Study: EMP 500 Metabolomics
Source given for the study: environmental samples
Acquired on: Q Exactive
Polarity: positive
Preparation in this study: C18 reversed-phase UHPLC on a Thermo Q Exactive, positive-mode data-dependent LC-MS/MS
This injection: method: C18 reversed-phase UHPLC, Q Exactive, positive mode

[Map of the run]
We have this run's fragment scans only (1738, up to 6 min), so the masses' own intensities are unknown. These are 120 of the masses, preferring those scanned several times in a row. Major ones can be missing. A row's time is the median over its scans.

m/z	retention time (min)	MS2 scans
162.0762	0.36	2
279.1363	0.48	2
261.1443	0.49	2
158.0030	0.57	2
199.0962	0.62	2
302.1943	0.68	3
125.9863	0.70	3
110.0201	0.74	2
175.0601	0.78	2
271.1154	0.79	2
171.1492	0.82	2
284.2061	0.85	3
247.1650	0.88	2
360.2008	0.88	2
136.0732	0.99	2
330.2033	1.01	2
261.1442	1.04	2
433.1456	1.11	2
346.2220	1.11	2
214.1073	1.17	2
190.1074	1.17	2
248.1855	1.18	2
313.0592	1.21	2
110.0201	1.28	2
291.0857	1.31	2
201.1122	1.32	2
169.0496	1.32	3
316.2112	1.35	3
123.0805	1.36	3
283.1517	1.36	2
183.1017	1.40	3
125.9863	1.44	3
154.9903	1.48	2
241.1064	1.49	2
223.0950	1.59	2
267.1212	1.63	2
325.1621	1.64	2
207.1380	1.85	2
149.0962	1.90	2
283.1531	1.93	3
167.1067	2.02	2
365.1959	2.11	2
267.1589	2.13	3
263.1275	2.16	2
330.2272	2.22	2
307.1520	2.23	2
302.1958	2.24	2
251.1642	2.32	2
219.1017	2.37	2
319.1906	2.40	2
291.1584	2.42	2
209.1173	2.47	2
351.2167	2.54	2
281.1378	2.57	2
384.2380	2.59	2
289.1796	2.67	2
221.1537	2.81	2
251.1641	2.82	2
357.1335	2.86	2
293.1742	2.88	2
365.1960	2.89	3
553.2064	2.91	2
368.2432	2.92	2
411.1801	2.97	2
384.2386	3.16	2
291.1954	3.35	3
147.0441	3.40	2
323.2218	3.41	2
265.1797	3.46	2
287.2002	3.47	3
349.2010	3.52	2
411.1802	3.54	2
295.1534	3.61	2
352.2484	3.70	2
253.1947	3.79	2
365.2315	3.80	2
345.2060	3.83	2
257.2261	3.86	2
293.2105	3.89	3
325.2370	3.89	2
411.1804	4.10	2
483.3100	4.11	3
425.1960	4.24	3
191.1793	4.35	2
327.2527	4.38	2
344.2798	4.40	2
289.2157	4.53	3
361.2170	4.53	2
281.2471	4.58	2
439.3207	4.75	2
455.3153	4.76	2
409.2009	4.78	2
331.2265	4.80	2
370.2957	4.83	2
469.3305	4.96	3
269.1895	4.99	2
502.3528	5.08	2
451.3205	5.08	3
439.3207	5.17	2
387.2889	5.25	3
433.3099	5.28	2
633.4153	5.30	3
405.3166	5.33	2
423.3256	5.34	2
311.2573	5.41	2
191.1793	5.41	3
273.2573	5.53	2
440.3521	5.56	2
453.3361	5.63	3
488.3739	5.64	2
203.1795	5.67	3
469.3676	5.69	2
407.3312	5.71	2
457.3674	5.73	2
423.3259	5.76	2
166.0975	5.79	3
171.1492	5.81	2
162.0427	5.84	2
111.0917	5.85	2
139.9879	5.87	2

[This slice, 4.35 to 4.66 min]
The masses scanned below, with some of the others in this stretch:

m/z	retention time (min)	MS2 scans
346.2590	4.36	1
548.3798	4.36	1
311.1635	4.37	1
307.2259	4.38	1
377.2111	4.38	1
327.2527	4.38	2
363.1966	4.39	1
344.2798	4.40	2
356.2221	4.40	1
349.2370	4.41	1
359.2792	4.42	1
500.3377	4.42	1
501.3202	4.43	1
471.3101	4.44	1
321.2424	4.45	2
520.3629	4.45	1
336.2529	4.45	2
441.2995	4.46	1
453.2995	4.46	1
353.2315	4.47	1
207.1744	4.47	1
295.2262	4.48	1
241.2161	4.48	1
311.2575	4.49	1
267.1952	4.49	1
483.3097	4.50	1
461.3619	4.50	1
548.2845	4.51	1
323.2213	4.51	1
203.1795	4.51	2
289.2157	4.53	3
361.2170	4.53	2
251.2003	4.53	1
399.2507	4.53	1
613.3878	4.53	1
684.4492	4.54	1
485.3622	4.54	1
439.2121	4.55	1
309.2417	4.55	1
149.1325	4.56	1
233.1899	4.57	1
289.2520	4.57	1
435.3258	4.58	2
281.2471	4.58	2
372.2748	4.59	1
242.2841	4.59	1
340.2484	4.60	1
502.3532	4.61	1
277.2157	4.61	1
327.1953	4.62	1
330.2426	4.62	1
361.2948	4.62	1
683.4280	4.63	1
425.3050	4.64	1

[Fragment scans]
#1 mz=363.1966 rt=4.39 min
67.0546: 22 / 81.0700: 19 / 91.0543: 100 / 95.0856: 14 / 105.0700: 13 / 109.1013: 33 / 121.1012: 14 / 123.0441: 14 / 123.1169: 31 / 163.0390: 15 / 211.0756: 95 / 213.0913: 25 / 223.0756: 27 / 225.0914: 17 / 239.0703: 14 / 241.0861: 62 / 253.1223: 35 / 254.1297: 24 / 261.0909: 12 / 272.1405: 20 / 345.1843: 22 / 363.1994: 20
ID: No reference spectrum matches. Ranked ion formulas (unconfirmed): C24H27O3+ 0.83; C19H32NaO3S+ 0.12. Assuming C24H27O3+: peaks explained: 345.1843 C24H25O2+, 261.0909 C18H13O2+, 253.1223 C17H17O2+, 241.0861 C15H13O3+, 239.0703 C15H11O3+, 225.0914 C15H13O2+, 223.0756 C15H11O2+, 213.0913 C14H13O2+, 211.0756 C14H11O2+, 163.0390 C9H7O3+, 123.0441 C7H7O2+, 109.1013 C8H13+, 105.0700 C8H9+, 95.0856 C7H11+, 91.0543 C7H7+, 81.0700 C6H9+, 67.0546 C5H7+.

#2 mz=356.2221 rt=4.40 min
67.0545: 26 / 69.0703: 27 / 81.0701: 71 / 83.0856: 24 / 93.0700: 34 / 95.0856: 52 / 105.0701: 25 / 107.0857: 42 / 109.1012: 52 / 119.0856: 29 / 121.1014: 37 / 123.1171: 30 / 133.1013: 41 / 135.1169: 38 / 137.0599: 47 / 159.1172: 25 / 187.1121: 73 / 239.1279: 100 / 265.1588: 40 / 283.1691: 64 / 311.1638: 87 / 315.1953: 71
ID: Best ion formula, uncertain: C22H30NO3+. The call may need more than this one scan.
Assigned peaks:
315.1953 = C20H27O3+ (loss of C2H3N)
311.1638 = C20H23O3+ (loss of C2H7N)
283.1691 = C19H23O2+ (loss of C3H7NO)
265.1588 = C19H21O+ (loss of C3H9NO2)
187.1121 = C13H15O+
137.0599 = C8H9O2+
119.0856 = C9H11+
109.1012 = C8H13+
107.0857 = C8H11+
105.0701 = C8H9+
95.0856 = C7H11+
93.0700 = C7H9+
83.0856 = C6H11+
81.0701 = C6H9+
69.0703 = C5H9+
67.0545 = C5H7+

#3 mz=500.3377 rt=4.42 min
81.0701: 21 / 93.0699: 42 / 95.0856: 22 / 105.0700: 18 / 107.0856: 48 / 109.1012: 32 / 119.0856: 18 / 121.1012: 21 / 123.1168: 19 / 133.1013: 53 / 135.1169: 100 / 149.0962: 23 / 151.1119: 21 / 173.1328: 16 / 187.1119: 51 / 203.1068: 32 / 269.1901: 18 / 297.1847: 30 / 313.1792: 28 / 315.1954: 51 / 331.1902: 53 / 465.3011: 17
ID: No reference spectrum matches. Ranked ion formulas (unconfirmed): C30H46NO5+ 0.87. Assuming C30H46NO5+: assigned ions: 465.3011 C30H41O4+, 331.1902 C20H27O4+, 315.1954 C20H27O3+, 313.1792 C20H25O3+, 297.1847 C20H25O2+, 269.1901 C19H25O+, 203.1068 C13H15O2+, 187.1119 C13H15O+, 151.1119 C10H15O+, 149.0962 C10H13O+, 119.0856 C9H11+, 109.1012 C8H13+, 107.0856 C8H11+, 105.0700 C8H9+, 95.0856 C7H11+, 93.0699 C7H9+, 81.0701 C6H9+. Losses from the precursor: H2O + NH3 to 465.3011.

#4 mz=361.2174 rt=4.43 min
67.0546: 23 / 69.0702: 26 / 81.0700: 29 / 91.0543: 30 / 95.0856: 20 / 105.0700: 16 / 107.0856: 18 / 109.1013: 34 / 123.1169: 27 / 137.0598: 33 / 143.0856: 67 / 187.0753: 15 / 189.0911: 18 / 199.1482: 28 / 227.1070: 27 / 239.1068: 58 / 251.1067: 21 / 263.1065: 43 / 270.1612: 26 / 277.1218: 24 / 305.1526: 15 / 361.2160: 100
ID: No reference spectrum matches. Ranked ion formulas (unconfirmed): C25H29O2+ 0.41. Small ions: 143.0856 C11H11+, 109.1013 C8H13+, 107.0856 C8H11+, 105.0700 C8H9+, 95.0856 C7H11+, 91.0543 C7H7+, 81.0700 C6H9+, 69.0702 C5H9+, 67.0546 C5H7+.

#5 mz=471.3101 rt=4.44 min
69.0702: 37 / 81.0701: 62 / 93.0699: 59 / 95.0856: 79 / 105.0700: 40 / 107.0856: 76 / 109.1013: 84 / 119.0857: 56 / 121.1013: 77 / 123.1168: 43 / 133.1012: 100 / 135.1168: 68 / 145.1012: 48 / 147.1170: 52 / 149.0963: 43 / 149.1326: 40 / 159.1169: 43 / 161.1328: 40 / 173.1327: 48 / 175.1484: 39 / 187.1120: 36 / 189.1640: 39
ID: Best ion formula, uncertain: C29H43O5+. This ion alone may not settle the call.
Assigned peaks:
189.1640 = C14H21+
187.1120 = C13H15O+
175.1484 = C13H19+
161.1328 = C12H17+
149.1326 = C11H17+
149.0963 = C10H13O+
119.0857 = C9H11+
109.1013 = C8H13+
107.0856 = C8H11+
105.0700 = C8H9+
95.0856 = C7H11+
93.0699 = C7H9+
81.0701 = C6H9+
69.0702 = C5H9+

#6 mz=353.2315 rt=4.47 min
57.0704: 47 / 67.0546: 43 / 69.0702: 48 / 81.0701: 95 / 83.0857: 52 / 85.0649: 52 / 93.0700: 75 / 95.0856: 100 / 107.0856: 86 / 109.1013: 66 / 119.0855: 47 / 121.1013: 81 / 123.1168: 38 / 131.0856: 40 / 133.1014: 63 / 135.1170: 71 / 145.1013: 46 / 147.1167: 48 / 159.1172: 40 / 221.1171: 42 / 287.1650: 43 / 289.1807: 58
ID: Best ion formula, uncertain: C18H34NaO5+. This ion alone may not settle the call.
Assigned peaks:
119.0855 = C9H11+
109.1013 = C8H13+
107.0856 = C8H11+
95.0856 = C7H11+
93.0700 = C7H9+
85.0649 = C5H9O+
83.0857 = C6H11+
81.0701 = C6H9+
69.0702 = C5H9+
67.0546 = C5H7+
57.0704 = C4H9+

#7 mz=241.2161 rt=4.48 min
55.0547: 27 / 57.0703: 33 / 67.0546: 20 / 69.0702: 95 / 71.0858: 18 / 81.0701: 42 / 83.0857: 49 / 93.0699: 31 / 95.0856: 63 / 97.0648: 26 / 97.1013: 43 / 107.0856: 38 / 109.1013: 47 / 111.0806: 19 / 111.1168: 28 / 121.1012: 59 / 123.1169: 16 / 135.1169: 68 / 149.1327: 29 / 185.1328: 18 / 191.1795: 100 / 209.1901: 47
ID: Likely formula C15H28O2 ([M+H]+, ion C15H29O2+).
Assigned peaks:
209.1901 = C14H25O+ (loss of CH4O)
191.1795 = C14H23+
111.1168 = C8H15+
111.0806 = C7H11O+
109.1013 = C8H13+
107.0856 = C8H11+
97.1013 = C7H13+
97.0648 = C6H9O+
95.0856 = C7H11+
93.0699 = C7H9+
83.0857 = C6H11+
81.0701 = C6H9+
71.0858 = C5H11+
69.0702 = C5H9+
67.0546 = C5H7+
57.0703 = C4H9+
55.0547 = C4H7+

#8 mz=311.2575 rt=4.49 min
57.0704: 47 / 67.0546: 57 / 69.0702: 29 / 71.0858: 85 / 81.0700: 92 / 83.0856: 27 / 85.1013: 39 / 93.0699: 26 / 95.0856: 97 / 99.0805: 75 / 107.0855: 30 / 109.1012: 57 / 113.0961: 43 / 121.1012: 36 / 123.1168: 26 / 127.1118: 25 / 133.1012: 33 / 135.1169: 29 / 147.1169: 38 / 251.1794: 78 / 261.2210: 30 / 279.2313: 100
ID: A weak lead: FA 18:2;O methyl ester, C19H34O3, [M+H]+.
Assigned peaks:
279.2313 = C18H31O2+ (loss of CH4O)
261.2210 = C18H29O+
127.1118 = C8H15O+
113.0961 = C7H13O+
109.1012 = C8H13+
107.0855 = C8H11+
99.0805 = C6H11O+
95.0856 = C7H11+
93.0699 = C7H9+
85.1013 = C6H13+
83.0856 = C6H11+
81.0700 = C6H9+
71.0858 = C5H11+
69.0702 = C5H9+
67.0546 = C5H7+
57.0704 = C4H9+

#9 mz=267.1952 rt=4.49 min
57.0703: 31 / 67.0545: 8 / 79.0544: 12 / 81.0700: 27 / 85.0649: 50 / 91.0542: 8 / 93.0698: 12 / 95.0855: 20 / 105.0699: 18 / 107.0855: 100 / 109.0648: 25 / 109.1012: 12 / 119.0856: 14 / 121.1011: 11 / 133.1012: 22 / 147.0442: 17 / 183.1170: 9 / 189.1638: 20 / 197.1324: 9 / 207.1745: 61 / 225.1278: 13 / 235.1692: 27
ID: Tentatively Juvabione, COC(=O)C1=CCC(C(C)CC(=O)CC(C)C)CC1 (C16H26O3, [M+H]+).
Candidates for C16H26O3 [M+H]+, with the chance of each:
Juvabione, COC(=O)C1=CCC(C(C)CC(=O)CC(C)C)CC1 0.60
other 0.40
Assigned peaks:
235.1692 = C15H23O2+ (loss of CH4O)
207.1745 = C14H23O+ (loss of C2H4O2)
197.1324 = C15H17+
189.1638 = C14H21+ (loss of C2H6O3)
183.1170 = C14H15+
119.0856 = C9H11+
109.1012 = C8H13+
109.0648 = C7H9O+
107.0855 = C8H11+
105.0699 = C8H9+
95.0855 = C7H11+
93.0698 = C7H9+
91.0542 = C7H7+
85.0649 = C5H9O+
81.0700 = C6H9+
79.0544 = C6H7+
67.0545 = C5H7+
57.0703 = C4H9+

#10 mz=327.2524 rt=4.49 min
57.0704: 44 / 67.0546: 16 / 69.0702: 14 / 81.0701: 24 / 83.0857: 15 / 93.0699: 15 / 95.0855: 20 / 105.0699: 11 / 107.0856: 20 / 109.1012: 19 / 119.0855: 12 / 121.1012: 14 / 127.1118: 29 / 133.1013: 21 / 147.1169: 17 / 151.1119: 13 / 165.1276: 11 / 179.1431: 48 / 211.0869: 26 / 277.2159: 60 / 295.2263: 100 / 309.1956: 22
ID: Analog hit: FA 18:1;O methyl ester | [M+H-H2O]+ | delta +31.9898 | +O2. That gives C19H35O4+. Treat the relationship as a lead only.
Assigned peaks:
295.2263 = C18H31O3+ (loss of CH4O)
277.2159 = C18H29O2+
179.1431 = C12H19O+
165.1276 = C11H17O+
151.1119 = C10H15O+
119.0855 = C9H11+
109.1012 = C8H13+
107.0856 = C8H11+
105.0699 = C8H9+
95.0855 = C7H11+
93.0699 = C7H9+
83.0857 = C6H11+
81.0701 = C6H9+
69.0702 = C5H9+
67.0546 = C5H7+
57.0704 = C4H9+

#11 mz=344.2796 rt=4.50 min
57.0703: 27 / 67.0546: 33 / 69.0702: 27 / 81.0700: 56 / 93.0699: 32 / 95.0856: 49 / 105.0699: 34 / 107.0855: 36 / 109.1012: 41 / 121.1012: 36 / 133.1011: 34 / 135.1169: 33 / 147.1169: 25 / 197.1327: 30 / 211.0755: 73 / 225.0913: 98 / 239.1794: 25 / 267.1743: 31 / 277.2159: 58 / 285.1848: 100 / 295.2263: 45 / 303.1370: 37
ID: Likely formula C19H34O4 ([M+NH4]+, ion C19H38NO4+). This scan alone may not settle the call.
Assigned peaks:
295.2263 = C18H31O3+
277.2159 = C18H29O2+
109.1012 = C8H13+
107.0855 = C8H11+
105.0699 = C8H9+
95.0856 = C7H11+
93.0699 = C7H9+
81.0700 = C6H9+
69.0702 = C5H9+
67.0546 = C5H7+
57.0703 = C4H9+

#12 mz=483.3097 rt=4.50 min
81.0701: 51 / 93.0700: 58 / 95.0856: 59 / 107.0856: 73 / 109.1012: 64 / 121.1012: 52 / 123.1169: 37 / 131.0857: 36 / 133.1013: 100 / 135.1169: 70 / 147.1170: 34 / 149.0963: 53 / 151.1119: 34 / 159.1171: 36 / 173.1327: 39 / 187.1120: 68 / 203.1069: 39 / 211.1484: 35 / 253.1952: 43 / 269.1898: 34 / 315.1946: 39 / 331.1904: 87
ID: Best ion formula, uncertain: C30H43O5+. This ion alone may not settle the call.
Assigned peaks:
331.1904 = C20H27O4+
315.1946 = C20H27O3+
269.1898 = C19H25O+
253.1952 = C19H25+
211.1484 = C16H19+
203.1069 = C13H15O2+
187.1120 = C13H15O+
151.1119 = C10H15O+
149.0963 = C10H13O+
109.1012 = C8H13+
107.0856 = C8H11+
95.0856 = C7H11+
93.0700 = C7H9+
81.0701 = C6H9+

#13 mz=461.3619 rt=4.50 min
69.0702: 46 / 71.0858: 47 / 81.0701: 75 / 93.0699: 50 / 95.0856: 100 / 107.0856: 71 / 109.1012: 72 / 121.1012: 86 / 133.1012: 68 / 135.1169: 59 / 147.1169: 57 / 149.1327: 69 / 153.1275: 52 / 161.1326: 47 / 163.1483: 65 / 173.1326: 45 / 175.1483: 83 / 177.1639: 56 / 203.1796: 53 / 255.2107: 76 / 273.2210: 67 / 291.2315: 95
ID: Formula only (level 4): ion C29H49O4+; adduct uncertain.
Assigned peaks:
291.2315 = C19H31O2+
273.2210 = C19H29O+
255.2107 = C19H27+
203.1796 = C15H23+
177.1639 = C13H21+
175.1483 = C13H19+
163.1483 = C12H19+
161.1326 = C12H17+
153.1275 = C10H17O+
149.1327 = C11H17+
109.1012 = C8H13+
107.0856 = C8H11+
95.0856 = C7H11+
93.0699 = C7H9+
81.0701 = C6H9+
71.0858 = C5H11+
69.0702 = C5H9+

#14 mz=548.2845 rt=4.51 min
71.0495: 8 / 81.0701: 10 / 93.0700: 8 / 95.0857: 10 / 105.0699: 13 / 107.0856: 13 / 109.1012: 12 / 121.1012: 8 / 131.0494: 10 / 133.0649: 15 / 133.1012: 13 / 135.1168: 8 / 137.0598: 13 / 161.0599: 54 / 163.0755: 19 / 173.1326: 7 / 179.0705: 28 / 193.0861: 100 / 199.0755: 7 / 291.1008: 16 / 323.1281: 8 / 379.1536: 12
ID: Best ion formula, uncertain: C29H42NO9+.
Assigned peaks:
291.1008 = C19H15O3+
199.0755 = C13H11O2+
193.0861 = C11H13O3+
179.0705 = C10H11O3+
163.0755 = C10H11O2+
161.0599 = C10H9O2+
137.0598 = C8H9O2+
133.0649 = C9H9O+
131.0494 = C9H7O+
109.1012 = C8H13+
107.0856 = C8H11+
105.0699 = C8H9+
95.0857 = C7H11+
93.0700 = C7H9+
81.0701 = C6H9+
71.0495 = C4H7O+

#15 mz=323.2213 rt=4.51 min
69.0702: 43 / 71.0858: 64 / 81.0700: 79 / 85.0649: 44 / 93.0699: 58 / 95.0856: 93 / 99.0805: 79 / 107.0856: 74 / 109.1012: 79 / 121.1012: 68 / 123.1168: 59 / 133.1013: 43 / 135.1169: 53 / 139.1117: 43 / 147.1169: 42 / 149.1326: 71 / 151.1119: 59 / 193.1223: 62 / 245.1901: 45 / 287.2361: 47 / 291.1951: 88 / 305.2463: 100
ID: The ion is C19H31O4+. This scan alone may not settle the call.
Assigned peaks:
291.1951 = C18H27O3+ (loss of CH4O)
245.1901 = C17H25O+ (loss of C2H6O3)
193.1223 = C12H17O2+
151.1119 = C10H15O+
149.1326 = C11H17+
139.1117 = C9H15O+
109.1012 = C8H13+
107.0856 = C8H11+
99.0805 = C6H11O+
95.0856 = C7H11+
93.0699 = C7H9+
85.0649 = C5H9O+
81.0700 = C6H9+
71.0858 = C5H11+
69.0702 = C5H9+

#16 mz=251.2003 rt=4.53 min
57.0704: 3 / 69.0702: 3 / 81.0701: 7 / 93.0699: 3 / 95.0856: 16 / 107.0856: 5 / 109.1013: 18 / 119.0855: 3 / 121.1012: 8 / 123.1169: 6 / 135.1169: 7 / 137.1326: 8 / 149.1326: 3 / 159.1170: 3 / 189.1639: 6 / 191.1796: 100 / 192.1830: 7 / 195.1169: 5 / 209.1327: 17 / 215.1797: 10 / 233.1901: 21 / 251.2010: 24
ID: Level 2: Sclareolide | C16H26O2 | [M+H]+ | CC1(C)CCCC2(C)C1CCC1(C)OC(=O)CC12.
Assigned peaks:
251.2010 = C16H27O2+ precursor
233.1901 = C16H25O+ (loss of H2O)
215.1797 = C16H23+ (loss of 2 H2O)
191.1796 = C14H23+ (loss of C2H4O2)
189.1639 = C14H21+ (loss of C2H6O2)
149.1326 = C11H17+
137.1326 = C10H17+
119.0855 = C9H11+
109.1013 = C8H13+
107.0856 = C8H11+
95.0856 = C7H11+
93.0699 = C7H9+
81.0701 = C6H9+
69.0702 = C5H9+
57.0704 = C4H9+

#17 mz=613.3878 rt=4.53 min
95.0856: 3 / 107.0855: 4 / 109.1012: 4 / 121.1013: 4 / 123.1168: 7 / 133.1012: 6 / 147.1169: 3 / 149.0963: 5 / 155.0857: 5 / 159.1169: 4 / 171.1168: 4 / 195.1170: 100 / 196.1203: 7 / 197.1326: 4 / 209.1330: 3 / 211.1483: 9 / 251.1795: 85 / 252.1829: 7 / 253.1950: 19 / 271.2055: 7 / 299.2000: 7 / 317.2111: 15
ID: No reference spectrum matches. Ranked ion formulas (unconfirmed): C32H57N2O7S+ 0.23. Small ions: 149.0963 C10H13O+.

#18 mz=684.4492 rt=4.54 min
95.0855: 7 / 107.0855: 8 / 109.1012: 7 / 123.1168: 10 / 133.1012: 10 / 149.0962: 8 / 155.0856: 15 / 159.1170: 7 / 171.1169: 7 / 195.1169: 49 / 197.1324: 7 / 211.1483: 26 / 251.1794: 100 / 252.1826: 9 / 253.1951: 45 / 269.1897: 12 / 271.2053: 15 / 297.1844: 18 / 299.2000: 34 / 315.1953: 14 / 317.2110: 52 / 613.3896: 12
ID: Best ion formula, uncertain: C40H62NO8+.
Assigned peaks:
613.3896 = C40H53O5+
317.2110 = C20H29O3+
315.1953 = C20H27O3+
299.2000 = C20H27O2+
297.1844 = C20H25O2+
271.2053 = C19H27O+
269.1897 = C19H25O+
253.1951 = C19H25+
251.1794 = C19H23+
211.1483 = C16H19+
197.1324 = C15H17+
195.1169 = C15H15+
171.1169 = C13H15+
155.0856 = C12H11+
149.0962 = C10H13O+
109.1012 = C8H13+
107.0855 = C8H11+
95.0855 = C7H11+

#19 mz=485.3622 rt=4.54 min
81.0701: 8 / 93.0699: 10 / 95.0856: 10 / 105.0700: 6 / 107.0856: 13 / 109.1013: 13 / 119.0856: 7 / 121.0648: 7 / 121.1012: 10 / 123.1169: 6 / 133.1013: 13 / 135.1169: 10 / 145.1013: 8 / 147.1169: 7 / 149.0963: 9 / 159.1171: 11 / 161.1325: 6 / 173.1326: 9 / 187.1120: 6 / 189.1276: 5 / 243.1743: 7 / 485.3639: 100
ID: The ion is C31H49O4+.
Assigned peaks:
485.3639 = C31H49O4+ precursor
243.1743 = C17H23O+
189.1276 = C13H17O+
187.1120 = C13H15O+
161.1325 = C12H17+
149.0963 = C10H13O+
121.0648 = C8H9O+
119.0856 = C9H11+
109.1013 = C8H13+
107.0856 = C8H11+
105.0700 = C8H9+
95.0856 = C7H11+
93.0699 = C7H9+
81.0701 = C6H9+

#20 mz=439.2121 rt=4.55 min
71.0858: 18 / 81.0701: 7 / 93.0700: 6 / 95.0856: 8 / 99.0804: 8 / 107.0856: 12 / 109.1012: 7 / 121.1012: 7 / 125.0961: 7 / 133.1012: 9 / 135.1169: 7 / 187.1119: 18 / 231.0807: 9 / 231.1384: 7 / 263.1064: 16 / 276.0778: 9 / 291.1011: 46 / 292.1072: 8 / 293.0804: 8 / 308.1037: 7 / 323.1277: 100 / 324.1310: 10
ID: Best ion formula, uncertain: C26H31O6+.
Assigned peaks:
323.1277 = C20H19O4+
293.0804 = C18H13O4+
291.1011 = C19H15O3+
263.1064 = C18H15O2+
231.1384 = C15H19O2+
231.0807 = C17H11O+
187.1119 = C13H15O+
125.0961 = C8H13O+
109.1012 = C8H13+
107.0856 = C8H11+
99.0804 = C6H11O+
95.0856 = C7H11+
93.0700 = C7H9+
81.0701 = C6H9+
71.0858 = C5H11+

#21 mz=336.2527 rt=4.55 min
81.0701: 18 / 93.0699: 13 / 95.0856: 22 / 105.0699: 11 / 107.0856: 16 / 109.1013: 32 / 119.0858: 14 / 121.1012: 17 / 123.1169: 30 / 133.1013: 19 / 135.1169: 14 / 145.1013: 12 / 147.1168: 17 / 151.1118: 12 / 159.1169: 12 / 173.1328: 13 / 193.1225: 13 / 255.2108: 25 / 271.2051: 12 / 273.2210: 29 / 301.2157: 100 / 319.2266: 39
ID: The ion is C20H34NO3+.
Assigned peaks:
319.2266 = C20H31O3+ (loss of NH3)
301.2157 = C20H29O2+ (loss of H2O + NH3)
273.2210 = C19H29O+ (loss of CH5NO2)
271.2051 = C19H27O+
255.2108 = C19H27+
193.1225 = C12H17O2+
151.1118 = C10H15O+
119.0858 = C9H11+
109.1013 = C8H13+
107.0856 = C8H11+
105.0699 = C8H9+
95.0856 = C7H11+
93.0699 = C7H9+
81.0701 = C6H9+

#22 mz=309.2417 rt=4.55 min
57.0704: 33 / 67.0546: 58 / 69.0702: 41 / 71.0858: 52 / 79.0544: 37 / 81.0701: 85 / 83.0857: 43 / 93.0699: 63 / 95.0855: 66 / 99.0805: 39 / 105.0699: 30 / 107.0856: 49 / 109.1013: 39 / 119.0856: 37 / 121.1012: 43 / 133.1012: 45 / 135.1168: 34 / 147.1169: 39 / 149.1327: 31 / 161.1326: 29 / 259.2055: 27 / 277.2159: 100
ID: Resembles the [M+H]+ spectrum of FA 18:3;O (m/z 295.2268); the precursor differs by +CH2. Likely C19H32O3, observed as [M+H]+. Most simply one more CH2 (methylated form or homolog), position undetermined. The formula is firmer than the structure.
Assigned peaks:
277.2159 = C18H29O2+ (loss of CH4O)
161.1326 = C12H17+
149.1327 = C11H17+
119.0856 = C9H11+
109.1013 = C8H13+
107.0856 = C8H11+
105.0699 = C8H9+
99.0805 = C6H11O+
95.0855 = C7H11+
93.0699 = C7H9+
83.0857 = C6H11+
81.0701 = C6H9+
79.0544 = C6H7+
71.0858 = C5H11+
69.0702 = C5H9+
67.0546 = C5H7+
57.0704 = C4H9+

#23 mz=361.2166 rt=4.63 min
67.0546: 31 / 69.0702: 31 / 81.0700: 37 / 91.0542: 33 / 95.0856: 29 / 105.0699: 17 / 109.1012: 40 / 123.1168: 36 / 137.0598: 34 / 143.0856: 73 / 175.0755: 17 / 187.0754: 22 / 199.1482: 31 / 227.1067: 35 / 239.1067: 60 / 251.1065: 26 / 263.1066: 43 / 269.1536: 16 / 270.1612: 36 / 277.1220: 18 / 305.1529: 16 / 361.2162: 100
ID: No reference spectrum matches. Ranked ion formulas (unconfirmed): C25H29O2+ 0.85. Assuming C25H29O2+: assigned ions: 305.1529 C21H21O2+, 277.1220 C19H17O2+, 269.1536 C18H21O2+, 263.1066 C18H15O2+, 251.1065 C17H15O2+, 239.1067 C16H15O2+, 227.1067 C15H15O2+, 199.1482 C15H19+, 187.0754 C12H11O2+, 175.0755 C11H11O2+, 143.0856 C11H11+, 137.0598 C8H9O2+, 109.1012 C8H13+, 105.0699 C8H9+, 95.0856 C7H11+, 91.0542 C7H7+, 81.0700 C6H9+, 69.0702 C5H9+, 67.0546 C5H7+.

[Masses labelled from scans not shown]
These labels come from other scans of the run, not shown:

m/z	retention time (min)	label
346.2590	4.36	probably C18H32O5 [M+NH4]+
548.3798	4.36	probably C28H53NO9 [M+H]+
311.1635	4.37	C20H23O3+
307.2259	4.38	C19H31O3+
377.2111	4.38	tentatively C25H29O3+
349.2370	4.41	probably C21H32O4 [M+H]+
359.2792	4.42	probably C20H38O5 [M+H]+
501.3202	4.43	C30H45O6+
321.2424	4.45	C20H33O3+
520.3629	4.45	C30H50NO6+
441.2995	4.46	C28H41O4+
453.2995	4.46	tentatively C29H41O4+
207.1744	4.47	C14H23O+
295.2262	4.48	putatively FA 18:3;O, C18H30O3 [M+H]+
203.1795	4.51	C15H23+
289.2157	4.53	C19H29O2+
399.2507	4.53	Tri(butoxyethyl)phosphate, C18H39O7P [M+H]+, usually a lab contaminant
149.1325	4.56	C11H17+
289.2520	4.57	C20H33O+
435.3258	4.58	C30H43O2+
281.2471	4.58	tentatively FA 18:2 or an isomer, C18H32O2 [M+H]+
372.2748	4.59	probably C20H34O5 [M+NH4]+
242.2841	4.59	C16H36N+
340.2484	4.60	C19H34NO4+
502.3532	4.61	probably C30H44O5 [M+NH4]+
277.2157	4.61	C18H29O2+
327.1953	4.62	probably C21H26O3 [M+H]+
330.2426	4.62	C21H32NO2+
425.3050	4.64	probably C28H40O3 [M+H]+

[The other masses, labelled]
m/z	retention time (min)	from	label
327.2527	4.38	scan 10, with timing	probably [M+H]+ of the molecule that gives 344.2798 (C19H34O4)
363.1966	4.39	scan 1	not assigned
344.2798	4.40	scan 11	probably C19H34O4 [M+NH4]+
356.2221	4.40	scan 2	tentatively C22H30NO3+
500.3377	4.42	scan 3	not assigned
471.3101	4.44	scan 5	tentatively C29H43O5+
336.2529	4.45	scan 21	C20H34NO3+
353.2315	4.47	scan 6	tentatively C18H34NaO5+
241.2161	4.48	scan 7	probably C15H28O2 [M+H]+
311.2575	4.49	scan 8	tentatively FA 18:2;O methyl ester, C19H34O3 [M+H]+
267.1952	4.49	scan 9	tentatively Juvabione, C16H26O3 [M+H]+
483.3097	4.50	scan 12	tentatively C30H43O5+
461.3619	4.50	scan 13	C29H49O4+
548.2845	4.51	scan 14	tentatively C29H42NO9+
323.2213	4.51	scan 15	probably C19H31O4+
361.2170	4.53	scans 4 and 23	not assigned
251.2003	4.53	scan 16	putatively Sclareolide, C16H26O2 [M+H]+
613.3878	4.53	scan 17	not assigned
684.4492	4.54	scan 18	tentatively C40H62NO8+
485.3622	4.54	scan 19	C31H49O4+
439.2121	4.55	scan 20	tentatively C26H31O6+
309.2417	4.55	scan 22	probably C19H32O3 [M+H]+
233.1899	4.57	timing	probably [M+H-H2O]+ of the molecule that gives 251.2003 (putatively Sclareolide)
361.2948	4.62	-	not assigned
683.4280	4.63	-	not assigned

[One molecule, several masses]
- At 4.40 min, 2 masses probably come from one molecule, C19H34O4: 344.2798 [M+NH4]+ and 327.2527 [M+H]+.
- At 4.53 min, 2 masses probably come from one molecule, putatively Sclareolide (C16H26O2): 251.2003 [M+H]+ and 233.1899 [M+H-H2O]+.